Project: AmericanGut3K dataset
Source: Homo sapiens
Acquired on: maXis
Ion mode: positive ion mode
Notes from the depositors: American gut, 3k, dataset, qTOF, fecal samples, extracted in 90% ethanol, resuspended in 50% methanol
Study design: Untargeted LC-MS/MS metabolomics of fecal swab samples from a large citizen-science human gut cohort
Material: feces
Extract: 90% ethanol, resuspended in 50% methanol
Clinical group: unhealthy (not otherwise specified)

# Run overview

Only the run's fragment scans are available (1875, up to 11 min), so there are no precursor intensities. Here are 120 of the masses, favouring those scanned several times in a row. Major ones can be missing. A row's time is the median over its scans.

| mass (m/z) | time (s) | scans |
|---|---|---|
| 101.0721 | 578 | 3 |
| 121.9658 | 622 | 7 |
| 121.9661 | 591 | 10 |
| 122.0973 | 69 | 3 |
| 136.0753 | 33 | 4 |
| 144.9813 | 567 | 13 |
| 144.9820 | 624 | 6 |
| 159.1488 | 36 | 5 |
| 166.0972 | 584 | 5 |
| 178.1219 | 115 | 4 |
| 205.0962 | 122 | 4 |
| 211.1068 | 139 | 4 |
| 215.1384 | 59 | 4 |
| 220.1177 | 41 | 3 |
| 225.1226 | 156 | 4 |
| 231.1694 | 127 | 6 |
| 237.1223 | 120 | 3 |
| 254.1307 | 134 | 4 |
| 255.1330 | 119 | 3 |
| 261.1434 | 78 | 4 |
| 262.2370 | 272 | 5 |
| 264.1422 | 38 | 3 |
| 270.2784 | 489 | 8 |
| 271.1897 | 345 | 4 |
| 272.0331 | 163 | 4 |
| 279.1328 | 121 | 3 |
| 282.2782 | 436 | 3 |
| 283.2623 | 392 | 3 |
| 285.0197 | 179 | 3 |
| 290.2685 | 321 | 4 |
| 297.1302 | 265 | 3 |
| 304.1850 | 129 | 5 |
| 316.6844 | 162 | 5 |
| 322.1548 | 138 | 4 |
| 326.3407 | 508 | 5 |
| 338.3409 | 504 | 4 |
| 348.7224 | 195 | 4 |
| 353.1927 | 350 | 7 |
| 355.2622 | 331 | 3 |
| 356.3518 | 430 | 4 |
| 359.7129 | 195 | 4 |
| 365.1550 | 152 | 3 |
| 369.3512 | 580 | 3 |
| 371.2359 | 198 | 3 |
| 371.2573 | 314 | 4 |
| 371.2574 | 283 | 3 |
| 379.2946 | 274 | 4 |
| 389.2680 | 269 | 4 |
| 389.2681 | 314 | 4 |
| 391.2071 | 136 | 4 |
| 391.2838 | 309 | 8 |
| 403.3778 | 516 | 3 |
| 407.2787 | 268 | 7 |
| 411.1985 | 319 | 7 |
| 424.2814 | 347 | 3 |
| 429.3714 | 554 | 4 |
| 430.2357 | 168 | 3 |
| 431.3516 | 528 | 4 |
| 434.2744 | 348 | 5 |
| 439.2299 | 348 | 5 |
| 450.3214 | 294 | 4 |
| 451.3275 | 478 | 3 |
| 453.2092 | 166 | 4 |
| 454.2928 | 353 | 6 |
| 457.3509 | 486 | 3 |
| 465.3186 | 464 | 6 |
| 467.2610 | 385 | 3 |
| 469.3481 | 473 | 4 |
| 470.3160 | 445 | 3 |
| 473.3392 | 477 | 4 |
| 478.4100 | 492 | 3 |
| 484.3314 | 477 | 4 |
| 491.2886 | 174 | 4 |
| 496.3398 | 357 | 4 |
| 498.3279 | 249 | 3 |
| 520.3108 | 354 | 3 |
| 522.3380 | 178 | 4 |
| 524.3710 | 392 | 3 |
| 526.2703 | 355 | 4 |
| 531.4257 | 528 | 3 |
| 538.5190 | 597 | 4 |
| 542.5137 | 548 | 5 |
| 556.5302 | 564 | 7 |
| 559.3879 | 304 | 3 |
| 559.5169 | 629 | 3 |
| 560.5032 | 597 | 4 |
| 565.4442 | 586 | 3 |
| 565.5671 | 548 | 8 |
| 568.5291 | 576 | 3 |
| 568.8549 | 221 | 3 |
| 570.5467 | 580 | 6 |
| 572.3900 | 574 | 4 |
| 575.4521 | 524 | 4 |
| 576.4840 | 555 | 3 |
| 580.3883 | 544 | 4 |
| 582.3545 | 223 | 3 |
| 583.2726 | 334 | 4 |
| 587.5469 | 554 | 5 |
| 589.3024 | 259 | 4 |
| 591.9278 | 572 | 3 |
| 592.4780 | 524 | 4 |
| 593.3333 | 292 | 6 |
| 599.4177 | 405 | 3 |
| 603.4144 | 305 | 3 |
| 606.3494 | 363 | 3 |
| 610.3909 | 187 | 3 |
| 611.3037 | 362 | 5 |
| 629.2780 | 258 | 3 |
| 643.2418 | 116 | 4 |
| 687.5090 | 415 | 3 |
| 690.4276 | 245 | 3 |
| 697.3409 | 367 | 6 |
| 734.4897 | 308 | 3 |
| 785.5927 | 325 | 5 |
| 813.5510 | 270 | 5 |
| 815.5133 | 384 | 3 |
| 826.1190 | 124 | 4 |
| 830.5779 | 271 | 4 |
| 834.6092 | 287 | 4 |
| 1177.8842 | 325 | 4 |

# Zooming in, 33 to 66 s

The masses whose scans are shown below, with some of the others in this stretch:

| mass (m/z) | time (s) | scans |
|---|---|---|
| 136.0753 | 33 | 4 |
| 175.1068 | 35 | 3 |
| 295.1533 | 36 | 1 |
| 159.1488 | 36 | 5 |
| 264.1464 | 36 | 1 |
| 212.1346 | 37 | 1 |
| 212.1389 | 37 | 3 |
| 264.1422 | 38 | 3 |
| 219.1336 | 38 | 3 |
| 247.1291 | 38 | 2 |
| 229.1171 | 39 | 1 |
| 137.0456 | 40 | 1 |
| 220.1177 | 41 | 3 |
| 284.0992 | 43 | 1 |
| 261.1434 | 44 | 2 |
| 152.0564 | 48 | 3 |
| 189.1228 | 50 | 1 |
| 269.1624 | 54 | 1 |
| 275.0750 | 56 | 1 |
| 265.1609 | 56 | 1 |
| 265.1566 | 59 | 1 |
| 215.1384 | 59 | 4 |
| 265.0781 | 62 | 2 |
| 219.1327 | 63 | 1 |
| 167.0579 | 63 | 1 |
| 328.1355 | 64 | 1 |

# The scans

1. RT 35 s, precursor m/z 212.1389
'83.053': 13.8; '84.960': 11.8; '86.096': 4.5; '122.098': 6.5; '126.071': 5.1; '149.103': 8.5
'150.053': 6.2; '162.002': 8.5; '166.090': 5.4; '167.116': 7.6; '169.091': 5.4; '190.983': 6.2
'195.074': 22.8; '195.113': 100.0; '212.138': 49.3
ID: Ion formula probably C10H18N3O2+. Estimated probability 0.80.
Assigned peaks: 86.096: C5H12N+; 195.113: C10H15N2O2+ loss of NH3; 212.138: C10H18N3O2+ (precursor)

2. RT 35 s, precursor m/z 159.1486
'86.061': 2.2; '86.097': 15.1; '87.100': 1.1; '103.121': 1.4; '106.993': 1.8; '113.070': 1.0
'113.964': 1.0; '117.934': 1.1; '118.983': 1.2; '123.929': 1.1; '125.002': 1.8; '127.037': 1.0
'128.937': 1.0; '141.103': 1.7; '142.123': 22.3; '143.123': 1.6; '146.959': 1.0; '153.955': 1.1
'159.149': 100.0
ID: C8H19N2O+; most likely C8H18N2O as [M+H]+. No structure assigned. A better scan would help confirm this. Estimated probability 0.92.
Assigned peaks: 86.097: C5H12N+ loss of C3H7NO; 142.123: C8H16NO+ loss of NH3; 159.149: C8H19N2O+ (precursor)
Possible structures for C8H18N2O [M+H]+ (probability): C3:0 Cadaverine, CCC(=O)NCCCCCN, p=16%; something else, p=84%

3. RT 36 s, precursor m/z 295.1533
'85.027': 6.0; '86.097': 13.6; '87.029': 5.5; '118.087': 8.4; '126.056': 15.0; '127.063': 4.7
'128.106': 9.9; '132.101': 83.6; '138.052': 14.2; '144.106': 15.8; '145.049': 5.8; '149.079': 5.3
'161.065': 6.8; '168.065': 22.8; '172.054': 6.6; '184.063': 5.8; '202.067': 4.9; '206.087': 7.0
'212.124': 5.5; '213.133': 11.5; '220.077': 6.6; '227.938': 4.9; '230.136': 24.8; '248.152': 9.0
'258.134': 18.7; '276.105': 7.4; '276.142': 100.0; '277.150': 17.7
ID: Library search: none. No formula scored well. By mass alone: 118.087 C5H12NO2+, 86.097 C5H12N+.

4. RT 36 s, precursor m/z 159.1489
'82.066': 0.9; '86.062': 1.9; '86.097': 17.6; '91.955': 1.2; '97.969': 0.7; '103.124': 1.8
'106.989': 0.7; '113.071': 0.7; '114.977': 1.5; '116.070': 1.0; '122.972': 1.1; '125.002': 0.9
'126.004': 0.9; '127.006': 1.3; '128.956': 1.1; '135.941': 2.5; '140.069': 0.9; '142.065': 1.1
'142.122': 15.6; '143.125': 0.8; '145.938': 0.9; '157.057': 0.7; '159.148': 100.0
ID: C8H19N2O+; most likely C8H18N2O as [M+H]+. No structure assigned. A better scan would help confirm this. Estimated probability 0.92.
Assigned peaks: 82.066: C5H8N+; 86.097: C5H12N+ loss of C3H7NO; 142.122: C8H16NO+ loss of NH3; 159.148: C8H19N2O+ (precursor)
Possible structures for C8H18N2O [M+H]+ (probability): C3:0 Cadaverine, CCC(=O)NCCCCCN, p=16%; something else, p=84%

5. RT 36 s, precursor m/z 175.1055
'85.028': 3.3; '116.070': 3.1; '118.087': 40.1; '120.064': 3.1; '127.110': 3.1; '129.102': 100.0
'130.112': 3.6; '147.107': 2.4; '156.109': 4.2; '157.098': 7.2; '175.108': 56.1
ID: Tentatively Gly-Val, CC(C)C(NC(=O)CN)C(=O)O or a related isomer (C7H14N2O3, [M+H]+). Estimated probability 0.54. Class: Carboxylic acids and derivatives.
Assigned peaks: 118.087: C5H12NO2+ loss of C2H3NO; 129.102: C6H13N2O+ loss of CH2O2; 175.108: C7H15N2O3+ (precursor)
Possible structures for C7H14N2O3 [M+H]+ (probability): Gly-Val, CC(C)C(NC(=O)CN)C(=O)O, p=31%; something else, p=69%

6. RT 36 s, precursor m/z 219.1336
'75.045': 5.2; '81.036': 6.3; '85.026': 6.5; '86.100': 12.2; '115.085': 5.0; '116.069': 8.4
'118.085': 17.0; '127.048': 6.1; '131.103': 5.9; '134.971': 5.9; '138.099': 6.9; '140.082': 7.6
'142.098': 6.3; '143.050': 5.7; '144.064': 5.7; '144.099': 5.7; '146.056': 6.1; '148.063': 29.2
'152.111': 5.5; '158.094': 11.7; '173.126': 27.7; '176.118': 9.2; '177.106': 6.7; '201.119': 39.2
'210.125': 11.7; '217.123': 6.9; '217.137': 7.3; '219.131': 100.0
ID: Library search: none. No formula scored well. By mass alone: 118.085 C5H12NO2+, 116.069 C5H10NO2+, 115.085 C5H11N2O+, 75.045 C3H7O2+.

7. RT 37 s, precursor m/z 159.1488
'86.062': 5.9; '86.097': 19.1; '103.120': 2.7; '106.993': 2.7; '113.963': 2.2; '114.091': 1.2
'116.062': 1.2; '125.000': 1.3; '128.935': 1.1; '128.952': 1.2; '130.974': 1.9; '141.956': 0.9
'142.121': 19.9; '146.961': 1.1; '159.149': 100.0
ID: C8H19N2O+; most likely C8H18N2O as [M+H]+. No structure assigned. A better scan would help confirm this. Estimated probability 0.90.
Assigned peaks: 86.097: C5H12N+ loss of C3H7NO; 114.091: C6H12NO+ loss of C2H7N; 142.121: C8H16NO+ loss of NH3; 159.149: C8H19N2O+ (precursor)
Possible structures for C8H18N2O [M+H]+ (probability): C3:0 Cadaverine, CCC(=O)NCCCCCN, p=16%; something else, p=84%

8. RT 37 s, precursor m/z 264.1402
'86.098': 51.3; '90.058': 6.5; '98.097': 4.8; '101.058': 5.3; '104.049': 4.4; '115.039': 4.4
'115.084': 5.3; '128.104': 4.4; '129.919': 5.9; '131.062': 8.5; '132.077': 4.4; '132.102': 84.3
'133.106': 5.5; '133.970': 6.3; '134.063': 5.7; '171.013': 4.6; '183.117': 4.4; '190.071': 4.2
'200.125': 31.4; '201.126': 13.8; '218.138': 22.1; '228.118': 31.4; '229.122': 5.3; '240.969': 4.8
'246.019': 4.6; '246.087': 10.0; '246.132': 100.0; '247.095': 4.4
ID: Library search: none. No formula scored well. Losses from the precursor: 2 H2O to 228.118, CH2O2 + H2O to 200.125.

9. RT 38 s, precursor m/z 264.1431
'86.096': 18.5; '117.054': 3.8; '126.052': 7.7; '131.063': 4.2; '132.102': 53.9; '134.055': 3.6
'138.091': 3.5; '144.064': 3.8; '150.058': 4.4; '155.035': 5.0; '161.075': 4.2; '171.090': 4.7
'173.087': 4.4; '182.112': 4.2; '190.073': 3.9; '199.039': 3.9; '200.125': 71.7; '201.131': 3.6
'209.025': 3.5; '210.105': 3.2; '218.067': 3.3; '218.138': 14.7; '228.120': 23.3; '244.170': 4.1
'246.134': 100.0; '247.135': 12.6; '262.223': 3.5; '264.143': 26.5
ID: C11H22NO6+; most likely C11H21NO6 as [M+H]+. No structure assigned. Estimated probability 0.92. Class: Carboxylic acids and derivatives. A better scan would help confirm this.
Assigned peaks: 86.096: C5H12N+; 132.102: C6H14NO2+; 218.138: C10H20NO4+ loss of CH2O2; 246.134: C11H20NO5+ loss of H2O; 264.143: C11H22NO6+ (precursor)
Possible structures for C11H21NO6 [M+H]+ (probability): CC(C)CC(NCC(=O)C(O)C(O)CO)C(=O)O, p=17%; CC(C)CC(NCC1(O)OCC(O)C1O)C(=O)O (in silico), p=5%; something else, p=78%

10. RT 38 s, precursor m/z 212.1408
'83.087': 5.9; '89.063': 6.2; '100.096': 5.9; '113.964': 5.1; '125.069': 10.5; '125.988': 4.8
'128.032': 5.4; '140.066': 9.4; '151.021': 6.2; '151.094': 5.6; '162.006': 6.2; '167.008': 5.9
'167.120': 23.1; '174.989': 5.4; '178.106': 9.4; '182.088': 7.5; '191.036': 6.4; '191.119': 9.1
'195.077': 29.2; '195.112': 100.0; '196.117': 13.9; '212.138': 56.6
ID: Ion formula probably C10H18N3O2+. A better scan would help confirm this. Estimated probability 0.88.
Assigned peaks: 125.069: C6H9N2O+ loss of C4H9NO; 195.112: C10H15N2O2+ loss of NH3; 212.138: C10H18N3O2+ (precursor)
Possible structures for C10H17N3O2 [M+H]+ (probability): NCCCC1NC(=O)C2CCCN2C1=O, p=23%; something else, p=77%

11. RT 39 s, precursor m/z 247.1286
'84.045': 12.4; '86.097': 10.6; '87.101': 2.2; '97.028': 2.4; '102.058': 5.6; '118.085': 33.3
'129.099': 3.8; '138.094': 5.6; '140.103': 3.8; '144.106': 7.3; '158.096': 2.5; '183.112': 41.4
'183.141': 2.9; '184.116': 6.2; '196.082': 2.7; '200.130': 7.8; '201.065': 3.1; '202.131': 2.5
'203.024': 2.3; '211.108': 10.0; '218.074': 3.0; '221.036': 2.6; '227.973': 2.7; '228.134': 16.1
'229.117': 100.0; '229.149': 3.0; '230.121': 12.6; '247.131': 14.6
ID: Tentatively H-glu-val-oh, CC(C)C(NC(=O)C(N)CCC(=O)O)C(=O)O or a related isomer (C10H18N2O5, [M+H]+). Estimated probability 0.55. Class: Carboxylic acids and derivatives.
Assigned peaks: 84.045: C4H6NO+; 86.097: C5H12N+; 118.085: C5H12NO2+; 183.112: C9H15N2O2+ loss of CH2O2 + H2O; 211.108: C10H15N2O3+ loss of 2 H2O; 229.117: C10H17N2O4+ loss of H2O

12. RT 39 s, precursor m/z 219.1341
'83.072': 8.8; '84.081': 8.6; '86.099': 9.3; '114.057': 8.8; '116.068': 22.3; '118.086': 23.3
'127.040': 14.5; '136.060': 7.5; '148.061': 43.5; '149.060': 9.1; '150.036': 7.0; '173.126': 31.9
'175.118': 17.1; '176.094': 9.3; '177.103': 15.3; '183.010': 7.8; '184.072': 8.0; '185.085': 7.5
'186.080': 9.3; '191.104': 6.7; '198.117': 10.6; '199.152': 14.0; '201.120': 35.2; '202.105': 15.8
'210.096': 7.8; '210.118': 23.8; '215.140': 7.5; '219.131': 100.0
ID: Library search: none. No formula scored well. By mass alone: 118.086 C5H12NO2+, 84.081 C5H10N+. Often a marker: 84.081 (lysine or pipecolate immonium); isomers are possible.

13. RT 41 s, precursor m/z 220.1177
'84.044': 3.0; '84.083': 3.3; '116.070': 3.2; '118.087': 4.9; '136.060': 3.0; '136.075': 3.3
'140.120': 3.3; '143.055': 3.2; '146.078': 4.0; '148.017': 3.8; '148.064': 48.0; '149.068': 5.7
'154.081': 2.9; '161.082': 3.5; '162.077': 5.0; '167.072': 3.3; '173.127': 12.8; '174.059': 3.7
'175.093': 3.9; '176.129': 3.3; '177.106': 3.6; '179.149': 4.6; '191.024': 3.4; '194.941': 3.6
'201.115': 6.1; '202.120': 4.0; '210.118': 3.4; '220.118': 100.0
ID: C10H14N5O+; most likely C10H13N5O as [M+H]+. No structure assigned. A better scan would help confirm this. Estimated probability 0.83.
Assigned peaks: 84.044: C4H6NO+; 136.075: C8H10NO+ loss of C2H4N4; 161.082: C8H9N4+ loss of C2H5NO; 162.077: C7H8N5+ loss of C3H6O; 220.118: C10H14N5O+ (precursor)
Possible structures for C10H13N5O [M+H]+ (probability): Zeatin, CC(=CCNc1nc[nH]c2ncnc1-2)CO, p=29%; something else, p=71%

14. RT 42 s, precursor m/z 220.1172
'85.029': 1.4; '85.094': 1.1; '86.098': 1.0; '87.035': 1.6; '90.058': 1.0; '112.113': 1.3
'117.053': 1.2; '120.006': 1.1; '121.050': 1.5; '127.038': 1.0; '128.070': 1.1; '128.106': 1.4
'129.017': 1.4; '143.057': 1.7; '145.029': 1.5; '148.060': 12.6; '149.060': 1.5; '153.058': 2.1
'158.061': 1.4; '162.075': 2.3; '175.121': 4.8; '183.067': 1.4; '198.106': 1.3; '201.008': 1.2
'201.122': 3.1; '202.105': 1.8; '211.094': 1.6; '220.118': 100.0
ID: Ion formula probably C9H18NO5+. Estimated probability 0.73.
Assigned peaks: 85.029: C4H5O2+; 121.050: C4H9O4+ loss of C5H9NO; 127.038: C6H7O3+; 128.070: C6H10NO2+ loss of C3H8O3; 128.106: C7H14NO+ loss of C2H4O4; 148.060: C5H10NO4+ loss of C4H8O; 149.060: C9H9O2+; 162.075: C6H12NO4+ loss of C3H6O; 202.105: C9H16NO4+ loss of H2O; 220.118: C9H18NO5+ (precursor)
Possible structures for C9H17NO5 [M+H]+ (probability): pantothenic acid, CC(C)(CO)C(O)C(=O)NCCC(=O)O, p=10%; something else, p=90%

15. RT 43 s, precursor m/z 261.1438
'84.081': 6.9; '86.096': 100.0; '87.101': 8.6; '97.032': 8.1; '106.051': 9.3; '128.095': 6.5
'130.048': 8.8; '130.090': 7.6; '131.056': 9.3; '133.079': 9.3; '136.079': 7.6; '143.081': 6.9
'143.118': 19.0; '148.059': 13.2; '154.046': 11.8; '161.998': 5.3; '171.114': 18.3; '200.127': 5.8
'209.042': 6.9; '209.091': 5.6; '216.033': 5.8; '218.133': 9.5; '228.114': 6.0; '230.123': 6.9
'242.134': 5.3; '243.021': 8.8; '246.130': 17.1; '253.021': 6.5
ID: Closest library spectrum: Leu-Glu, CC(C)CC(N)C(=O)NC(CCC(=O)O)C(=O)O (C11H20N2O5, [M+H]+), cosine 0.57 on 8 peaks; too weak to name it. Tentative formulas, best first: C11H21N2O5+ 0.74. Top candidate: [M+H]+ of C11H20N2O5. Assuming C11H21N2O5+: assigned ions: 209.091 C10H13N2O3+, 200.127 C10H18NO3+, 171.114 C8H15N2O2+, 148.059 C5H10NO4+, 143.118 C7H15N2O+, 143.081 C6H11N2O2+, 130.048 C5H8NO3+, 86.096 C5H12N+, 84.081 C5H10N+.

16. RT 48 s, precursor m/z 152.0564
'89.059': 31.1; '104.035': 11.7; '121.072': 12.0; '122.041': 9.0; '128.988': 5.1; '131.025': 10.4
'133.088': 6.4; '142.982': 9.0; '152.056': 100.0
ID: Ion formula C5H6N5O+; adduct and structure open. A better scan would help confirm this.

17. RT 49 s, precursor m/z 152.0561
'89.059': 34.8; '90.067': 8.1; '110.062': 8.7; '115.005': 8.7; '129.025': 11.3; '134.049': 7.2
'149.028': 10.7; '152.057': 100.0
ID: Ion formula C5H6N5O+; adduct and structure open. A better scan would help confirm this.

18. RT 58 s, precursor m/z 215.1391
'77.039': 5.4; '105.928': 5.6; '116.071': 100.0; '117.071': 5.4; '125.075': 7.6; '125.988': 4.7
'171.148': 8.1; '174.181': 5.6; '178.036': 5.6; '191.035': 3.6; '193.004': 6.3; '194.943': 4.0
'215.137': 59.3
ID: C10H19N2O3+; most likely C10H18N2O3 as [M+H]+. No structure assigned. Estimated probability 0.82.
Assigned peaks: 77.039: C6H5+; 116.071: C5H10NO2+ loss of C5H9NO; 171.148: C9H19N2O+ loss of CO2; 215.137: C10H19N2O3+ (precursor)
Possible structures for C10H18N2O3 [M+H]+ (probability): Valylproline, CC(C)C(N)C(=O)N1CCCC1C(=O)O, p=16%; something else, p=84%

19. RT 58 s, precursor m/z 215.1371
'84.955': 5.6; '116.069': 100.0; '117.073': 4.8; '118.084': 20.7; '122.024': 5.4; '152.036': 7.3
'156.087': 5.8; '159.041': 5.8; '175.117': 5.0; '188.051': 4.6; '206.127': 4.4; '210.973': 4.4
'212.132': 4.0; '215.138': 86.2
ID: C10H19N2O3+; most likely C10H18N2O3 as [M+H]+. No structure assigned. A better scan would help confirm this. Estimated probability 0.78.
Assigned peaks: 116.069: C5H10NO2+ loss of C5H9NO; 215.138: C10H19N2O3+ (precursor)

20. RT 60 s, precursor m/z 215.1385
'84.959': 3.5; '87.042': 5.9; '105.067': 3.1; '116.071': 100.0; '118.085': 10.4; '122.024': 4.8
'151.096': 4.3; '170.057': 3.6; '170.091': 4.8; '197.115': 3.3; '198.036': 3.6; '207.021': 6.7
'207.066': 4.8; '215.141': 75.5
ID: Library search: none. Tentative formulas, best first: C10H19N2O3+ 0.37. By mass alone: 118.085 C5H12NO2+, 116.071 C5H10NO2+.

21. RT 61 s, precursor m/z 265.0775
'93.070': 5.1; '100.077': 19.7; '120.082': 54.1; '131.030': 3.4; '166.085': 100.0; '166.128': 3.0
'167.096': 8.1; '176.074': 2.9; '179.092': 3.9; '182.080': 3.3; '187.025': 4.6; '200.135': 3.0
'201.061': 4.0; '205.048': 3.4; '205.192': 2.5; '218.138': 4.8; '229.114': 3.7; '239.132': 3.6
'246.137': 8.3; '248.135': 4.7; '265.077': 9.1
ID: C10H14N2NaO5+; most likely C10H14N2O5 as [M+Na]+. No structure assigned. Another ion of the same compound would help confirm this. Estimated probability 0.82.
Assigned peaks: 93.070: C7H9+; 100.077: C5H10NO+; 166.085: C9H12NO2+ loss of CH2NNaO3; 265.077: C10H14N2NaO5+ (precursor)

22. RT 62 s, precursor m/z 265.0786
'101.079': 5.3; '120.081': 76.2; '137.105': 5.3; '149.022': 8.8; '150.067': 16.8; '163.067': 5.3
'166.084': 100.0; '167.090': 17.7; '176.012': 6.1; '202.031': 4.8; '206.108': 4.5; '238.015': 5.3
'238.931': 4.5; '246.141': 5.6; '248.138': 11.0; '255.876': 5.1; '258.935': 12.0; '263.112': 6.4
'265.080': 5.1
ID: C10H14N2NaO5+; most likely C10H14N2O5 as [M+Na]+. No structure assigned. Another ion of the same compound would help confirm this. Estimated probability 0.90.
Assigned peaks: 120.081: C8H10N+; 149.022: C8H5O3+; 166.084: C7H13NNaO2+ loss of C3HNO3; 265.080: C10H14N2NaO5+ (precursor)

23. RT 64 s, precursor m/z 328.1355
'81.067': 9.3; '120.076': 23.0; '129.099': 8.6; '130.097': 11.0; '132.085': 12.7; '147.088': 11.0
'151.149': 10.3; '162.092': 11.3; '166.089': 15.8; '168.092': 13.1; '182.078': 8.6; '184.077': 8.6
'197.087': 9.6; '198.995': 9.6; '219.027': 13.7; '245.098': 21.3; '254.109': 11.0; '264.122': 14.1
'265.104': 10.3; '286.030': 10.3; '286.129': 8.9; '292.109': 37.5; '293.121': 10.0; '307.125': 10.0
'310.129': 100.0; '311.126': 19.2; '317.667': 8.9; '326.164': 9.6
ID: Tentatively O=CC(NC(Cc1ccccc1)C(=O)O)C(O)C(O)C(O)CO or a related isomer (C15H21NO7, [M+H]+). A better scan would help confirm this. Estimated probability 0.64.
Assigned peaks: 151.149: C11H19+; 264.122: C14H18NO4+ loss of CH2O2 + H2O; 265.104: C14H17O5+ loss of CH5NO2; 286.129: C13H20NO6+ loss of C2H2O; 310.129: C15H20NO6+ loss of H2O
Possible structures for C15H21NO7 [M+H]+ (probability): O=CC(NC(Cc1ccccc1)C(=O)O)C(O)C(O)C(O)CO, p=23%; something else, p=77%

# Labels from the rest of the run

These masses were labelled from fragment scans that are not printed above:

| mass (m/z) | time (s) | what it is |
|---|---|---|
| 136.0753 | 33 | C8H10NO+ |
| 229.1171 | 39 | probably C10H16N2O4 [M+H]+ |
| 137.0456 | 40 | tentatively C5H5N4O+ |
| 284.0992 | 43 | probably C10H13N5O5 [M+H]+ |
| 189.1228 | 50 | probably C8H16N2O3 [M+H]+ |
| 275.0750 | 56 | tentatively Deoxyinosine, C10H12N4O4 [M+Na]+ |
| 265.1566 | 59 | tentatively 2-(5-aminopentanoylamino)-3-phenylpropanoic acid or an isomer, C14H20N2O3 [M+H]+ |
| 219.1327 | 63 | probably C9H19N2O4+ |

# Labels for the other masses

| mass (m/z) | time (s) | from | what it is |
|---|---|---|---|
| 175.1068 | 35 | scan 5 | tentatively Gly-Val or an isomer, C7H14N2O3 [M+H]+ |
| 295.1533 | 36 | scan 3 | unlabelled |
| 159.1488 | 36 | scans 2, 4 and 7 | probably C8H18N2O [M+H]+ |
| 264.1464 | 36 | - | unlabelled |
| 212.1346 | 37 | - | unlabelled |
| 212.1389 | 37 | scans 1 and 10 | tentatively C10H18N3O2+ |
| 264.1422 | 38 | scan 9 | probably C11H21NO6 [M+H]+ |
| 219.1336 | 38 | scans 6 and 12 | unlabelled |
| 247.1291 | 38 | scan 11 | tentatively H-glu-val-oh or an isomer, C10H18N2O5 [M+H]+ |
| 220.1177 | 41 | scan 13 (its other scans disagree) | probably C10H13N5O [M+H]+ |
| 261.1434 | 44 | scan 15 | unlabelled |
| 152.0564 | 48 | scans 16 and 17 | probably C5H6N5O+ |
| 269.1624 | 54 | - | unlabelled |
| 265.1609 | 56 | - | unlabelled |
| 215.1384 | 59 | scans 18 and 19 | probably C10H18N2O3 [M+H]+ |
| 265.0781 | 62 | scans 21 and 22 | probably C10H14N2O5 [M+Na]+ |
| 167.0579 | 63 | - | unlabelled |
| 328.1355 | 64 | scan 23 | tentatively O=CC(NC(Cc1ccccc1)C(=O)O)C(O)C(O)C(O)CO or an isomer, C15H21NO7 [M+H]+ |